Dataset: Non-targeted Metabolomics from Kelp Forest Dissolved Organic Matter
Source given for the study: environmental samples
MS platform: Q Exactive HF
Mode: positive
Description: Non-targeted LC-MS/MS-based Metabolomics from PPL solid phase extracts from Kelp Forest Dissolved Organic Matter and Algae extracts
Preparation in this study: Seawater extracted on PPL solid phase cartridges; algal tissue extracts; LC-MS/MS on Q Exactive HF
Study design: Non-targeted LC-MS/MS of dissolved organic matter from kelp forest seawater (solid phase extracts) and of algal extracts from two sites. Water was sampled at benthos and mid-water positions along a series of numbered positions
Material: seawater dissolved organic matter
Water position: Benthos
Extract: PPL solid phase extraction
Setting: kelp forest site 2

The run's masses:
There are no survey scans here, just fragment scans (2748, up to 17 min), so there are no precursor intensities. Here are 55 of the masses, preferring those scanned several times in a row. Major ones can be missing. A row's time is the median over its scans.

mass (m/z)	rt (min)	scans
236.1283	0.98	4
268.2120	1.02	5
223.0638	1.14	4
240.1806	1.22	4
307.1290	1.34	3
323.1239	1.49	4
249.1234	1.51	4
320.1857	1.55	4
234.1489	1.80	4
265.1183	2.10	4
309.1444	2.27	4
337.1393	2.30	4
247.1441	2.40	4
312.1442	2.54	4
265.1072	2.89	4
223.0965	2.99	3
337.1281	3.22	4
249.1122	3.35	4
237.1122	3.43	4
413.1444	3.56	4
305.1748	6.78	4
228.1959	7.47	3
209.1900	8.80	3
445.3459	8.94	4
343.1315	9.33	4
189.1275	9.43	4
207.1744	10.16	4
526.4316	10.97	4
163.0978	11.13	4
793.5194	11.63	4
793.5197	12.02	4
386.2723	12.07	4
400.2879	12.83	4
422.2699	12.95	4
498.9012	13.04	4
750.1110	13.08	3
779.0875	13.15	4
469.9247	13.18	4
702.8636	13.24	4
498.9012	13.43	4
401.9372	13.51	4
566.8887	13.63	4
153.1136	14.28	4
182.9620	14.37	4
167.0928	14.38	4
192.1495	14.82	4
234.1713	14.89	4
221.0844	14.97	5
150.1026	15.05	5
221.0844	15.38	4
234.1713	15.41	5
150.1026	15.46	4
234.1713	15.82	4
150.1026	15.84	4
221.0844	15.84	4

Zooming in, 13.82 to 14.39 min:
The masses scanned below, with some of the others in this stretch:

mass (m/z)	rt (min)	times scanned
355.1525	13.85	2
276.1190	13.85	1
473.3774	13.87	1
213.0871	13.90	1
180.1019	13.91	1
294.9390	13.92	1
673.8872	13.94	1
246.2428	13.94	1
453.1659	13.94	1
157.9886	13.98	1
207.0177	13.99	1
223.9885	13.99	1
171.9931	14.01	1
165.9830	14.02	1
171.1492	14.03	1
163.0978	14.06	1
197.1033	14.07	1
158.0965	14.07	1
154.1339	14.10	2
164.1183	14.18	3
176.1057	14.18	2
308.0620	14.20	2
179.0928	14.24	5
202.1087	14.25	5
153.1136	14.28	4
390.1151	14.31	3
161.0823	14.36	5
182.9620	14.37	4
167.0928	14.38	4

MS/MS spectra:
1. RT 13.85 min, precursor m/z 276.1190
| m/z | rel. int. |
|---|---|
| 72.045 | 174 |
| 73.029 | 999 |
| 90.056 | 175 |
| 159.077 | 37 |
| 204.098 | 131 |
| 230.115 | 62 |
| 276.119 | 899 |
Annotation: The ion is C10H18N3O6+.
Annotated peaks: m/z 276.119 C10H18N3O6+ (precursor) | m/z 230.115 C9H16N3O4+ | m/z 204.098 C7H14N3O4+ | m/z 90.056 C3H8NO2+ | m/z 73.029 C3H5O2+ | m/z 72.045 C3H6NO+

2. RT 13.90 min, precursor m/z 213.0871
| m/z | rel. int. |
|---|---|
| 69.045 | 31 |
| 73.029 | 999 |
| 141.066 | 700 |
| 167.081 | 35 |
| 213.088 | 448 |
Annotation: Ion C9H13N2O4+, likely [M+H]+ of C9H12N2O4; structure open.
Annotated peaks: m/z 213.088 C9H13N2O4+ (precursor) | m/z 141.066 C6H9N2O2+ | m/z 73.029 C3H5O2+
Candidates for C9H12N2O4 [M+H]+, with the chance of each: 3-[3-(2-carboxyethyl)imidazol-3-ium-1-yl]propanoic acid, O=C([O-])CC[n+]1ccn(CCC(=O)O)c1 0.12 | not listed 0.88

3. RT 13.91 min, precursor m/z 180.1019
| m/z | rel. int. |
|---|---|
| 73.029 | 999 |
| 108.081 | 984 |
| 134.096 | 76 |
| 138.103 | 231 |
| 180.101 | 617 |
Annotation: The ion is C10H14NO2+.
Annotated peaks: m/z 180.101 C10H14NO2+ (precursor) | m/z 134.096 C9H12N+ | m/z 108.081 C7H10N+ | m/z 73.029 C3H5O2+

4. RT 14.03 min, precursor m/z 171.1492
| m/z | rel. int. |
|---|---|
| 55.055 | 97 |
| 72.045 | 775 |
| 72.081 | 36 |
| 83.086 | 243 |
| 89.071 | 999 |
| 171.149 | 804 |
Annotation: Ion C9H19N2O+, likely [M+H]+ of C9H18N2O; structure open.
Annotated peaks: m/z 171.149 C9H19N2O+ (precursor) | m/z 89.071 C3H9N2O+ | m/z 83.086 C6H11+ | m/z 72.045 C3H6NO+ | m/z 55.055 C4H7+
Candidates for C9H18N2O [M+H]+, with the chance of each: 3-Cyclohexyl-1,1-dimethylurea, CN(C)C(=O)NC1CCCCC1 0.15 | not listed 0.85

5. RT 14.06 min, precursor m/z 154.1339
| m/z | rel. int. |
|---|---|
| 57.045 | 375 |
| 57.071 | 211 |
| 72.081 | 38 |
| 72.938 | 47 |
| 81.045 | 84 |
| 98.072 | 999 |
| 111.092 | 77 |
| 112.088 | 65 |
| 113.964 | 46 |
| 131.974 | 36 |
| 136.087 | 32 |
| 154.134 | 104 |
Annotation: Ion C8H16N3+, likely [M+H]+ of C8H15N3; structure open.
Annotated peaks: m/z 154.134 C8H16N3+ (precursor) | m/z 112.088 C5H10N3+ | m/z 111.092 C6H11N2+ | m/z 98.072 C4H8N3+ | m/z 81.045 C4H5N2+ | m/z 57.071 C4H9+ | m/z 57.045 C2H5N2+

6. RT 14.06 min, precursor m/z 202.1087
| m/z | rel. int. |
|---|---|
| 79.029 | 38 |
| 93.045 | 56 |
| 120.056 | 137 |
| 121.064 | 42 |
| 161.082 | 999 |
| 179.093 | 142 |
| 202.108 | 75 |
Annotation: The ion is C10H12N5+.
Annotated peaks: m/z 202.108 C10H12N5+ (precursor) | m/z 161.082 C8H9N4+ | m/z 120.056 C6H6N3+ | m/z 93.045 C5H5N2+

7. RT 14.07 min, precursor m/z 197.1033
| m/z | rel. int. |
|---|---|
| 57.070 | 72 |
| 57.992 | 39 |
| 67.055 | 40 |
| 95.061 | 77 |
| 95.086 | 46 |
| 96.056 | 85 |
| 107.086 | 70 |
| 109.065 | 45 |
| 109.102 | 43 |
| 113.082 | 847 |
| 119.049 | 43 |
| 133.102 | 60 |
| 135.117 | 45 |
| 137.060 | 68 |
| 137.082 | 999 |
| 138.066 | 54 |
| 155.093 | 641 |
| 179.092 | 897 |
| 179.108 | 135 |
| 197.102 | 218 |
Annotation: Ion C8H13N4O2+, likely [M+H]+ of C8H12N4O2; structure open.
Annotated peaks: m/z 197.102 C8H13N4O2+ (precursor) | m/z 179.092 C8H11N4O+ | m/z 155.093 C6H11N4O+ | m/z 138.066 C6H8N3O+ | m/z 137.082 C6H9N4+ | m/z 113.082 C4H9N4+ | m/z 96.056 C4H6N3+ | m/z 95.061 C5H7N2+ | m/z 67.055 C5H7+ | m/z 57.070 C4H9+

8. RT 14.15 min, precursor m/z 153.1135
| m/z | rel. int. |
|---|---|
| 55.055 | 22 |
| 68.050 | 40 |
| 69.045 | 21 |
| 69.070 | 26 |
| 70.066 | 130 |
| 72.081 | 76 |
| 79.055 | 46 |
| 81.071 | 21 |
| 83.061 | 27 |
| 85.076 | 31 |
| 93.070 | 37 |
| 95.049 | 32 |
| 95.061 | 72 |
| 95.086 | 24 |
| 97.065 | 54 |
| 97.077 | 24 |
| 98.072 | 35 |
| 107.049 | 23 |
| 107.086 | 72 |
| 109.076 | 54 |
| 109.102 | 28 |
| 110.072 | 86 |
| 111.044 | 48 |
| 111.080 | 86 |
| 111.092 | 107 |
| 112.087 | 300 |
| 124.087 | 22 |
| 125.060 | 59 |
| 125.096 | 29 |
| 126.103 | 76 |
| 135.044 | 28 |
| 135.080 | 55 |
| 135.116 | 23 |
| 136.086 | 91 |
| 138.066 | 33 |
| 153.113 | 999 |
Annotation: The ion is C7H13N4+.
Annotated peaks: m/z 153.113 C7H13N4+ (precursor) | m/z 136.086 C7H10N3+ | m/z 135.080 C7H9N3+• | m/z 126.103 C6H12N3+ | m/z 124.087 C6H10N3+ | m/z 112.087 C5H10N3+ | m/z 111.092 C6H11N2+ | m/z 110.072 C5H8N3+ | m/z 109.076 C6H9N2+ | m/z 98.072 C4H8N3+ | m/z 97.077 C5H9N2+ | m/z 95.061 C5H7N2+ | m/z 85.076 C4H9N2+ | m/z 83.061 C4H7N2+ | m/z 72.081 C4H10N+ | m/z 70.066 C4H8N+ | m/z 69.070 C5H9+ | m/z 69.045 C3H5N2+ | m/z 68.050 C4H6N+ | m/z 55.055 C4H7+

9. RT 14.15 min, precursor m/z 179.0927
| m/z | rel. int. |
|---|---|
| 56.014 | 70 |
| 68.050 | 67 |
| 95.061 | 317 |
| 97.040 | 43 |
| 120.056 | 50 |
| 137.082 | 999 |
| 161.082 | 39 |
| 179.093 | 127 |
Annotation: The ion is C8H11N4O+.
Annotated peaks: m/z 179.093 C8H11N4O+ (precursor) | m/z 137.082 C6H9N4+ | m/z 120.056 C6H6N3+ | m/z 97.040 C4H5N2O+ | m/z 95.061 C5H7N2+ | m/z 68.050 C4H6N+ | m/z 56.014 C2H2NO+

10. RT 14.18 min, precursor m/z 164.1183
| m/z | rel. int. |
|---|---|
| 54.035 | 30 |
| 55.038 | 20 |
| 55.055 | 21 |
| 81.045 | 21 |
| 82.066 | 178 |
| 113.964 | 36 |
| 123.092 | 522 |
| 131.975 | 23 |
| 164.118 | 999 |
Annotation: The ion is C9H14N3+.
Annotated peaks: m/z 164.118 C9H14N3+ (precursor) | m/z 123.092 C7H11N2+ | m/z 82.066 C5H8N+ | m/z 55.055 C4H7+ | m/z 54.035 C3H4N+

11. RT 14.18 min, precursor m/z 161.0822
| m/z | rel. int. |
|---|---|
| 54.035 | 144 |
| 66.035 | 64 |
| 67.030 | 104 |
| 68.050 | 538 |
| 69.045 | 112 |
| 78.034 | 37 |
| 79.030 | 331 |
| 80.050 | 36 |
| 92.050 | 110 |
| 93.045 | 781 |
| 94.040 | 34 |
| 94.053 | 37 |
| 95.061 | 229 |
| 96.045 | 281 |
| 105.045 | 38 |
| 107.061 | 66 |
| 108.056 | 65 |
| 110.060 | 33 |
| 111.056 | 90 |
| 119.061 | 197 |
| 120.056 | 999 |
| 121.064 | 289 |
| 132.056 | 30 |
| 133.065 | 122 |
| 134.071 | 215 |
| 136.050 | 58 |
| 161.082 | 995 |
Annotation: The ion is C8H9N4+.
Annotated peaks: m/z 161.082 C8H9N4+ (precursor) | m/z 134.071 C7H8N3+ | m/z 121.064 C6H7N3+• | m/z 120.056 C6H6N3+ | m/z 119.061 C7H7N2+ | m/z 108.056 C5H6N3+ | m/z 107.061 C6H7N2+ | m/z 95.061 C5H7N2+ | m/z 93.045 C5H5N2+ | m/z 92.050 C6H6N+ | m/z 79.030 C4H3N2+ | m/z 69.045 C3H5N2+ | m/z 68.050 C4H6N+ | m/z 67.030 C3H3N2+ | m/z 66.035 C4H4N+ | m/z 54.035 C3H4N+

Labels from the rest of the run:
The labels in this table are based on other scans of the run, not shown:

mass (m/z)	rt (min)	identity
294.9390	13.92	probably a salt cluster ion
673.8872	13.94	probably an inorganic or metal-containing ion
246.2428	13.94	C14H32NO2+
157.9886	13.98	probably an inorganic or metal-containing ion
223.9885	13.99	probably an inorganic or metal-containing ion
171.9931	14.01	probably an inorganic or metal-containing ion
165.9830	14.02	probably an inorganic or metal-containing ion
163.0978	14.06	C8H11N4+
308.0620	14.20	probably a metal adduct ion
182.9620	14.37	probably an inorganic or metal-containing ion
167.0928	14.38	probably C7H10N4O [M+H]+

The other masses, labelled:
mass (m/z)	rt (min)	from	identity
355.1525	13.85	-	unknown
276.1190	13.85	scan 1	C10H18N3O6+
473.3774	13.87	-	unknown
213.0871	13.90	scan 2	probably C9H12N2O4 [M+H]+
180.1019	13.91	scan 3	C10H14NO2+
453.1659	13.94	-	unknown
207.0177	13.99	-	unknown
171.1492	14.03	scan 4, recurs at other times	probably C9H18N2O [M+H]+ (perhaps background, or a peak's tail)
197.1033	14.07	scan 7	probably C8H12N4O2 [M+H]+
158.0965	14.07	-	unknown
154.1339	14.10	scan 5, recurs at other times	probably C8H15N3 [M+H]+ (perhaps background, or a peak's tail)
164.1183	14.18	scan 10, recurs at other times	C9H14N3+ (perhaps background, or a peak's tail)
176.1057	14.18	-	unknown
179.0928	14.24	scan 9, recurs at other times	C8H11N4O+ (perhaps background, or a peak's tail)
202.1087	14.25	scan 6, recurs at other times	C10H12N5+ (perhaps background, or a peak's tail)
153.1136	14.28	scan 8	C7H13N4+
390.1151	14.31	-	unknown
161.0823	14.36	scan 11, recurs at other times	C8H9N4+ (perhaps background, or a peak's tail)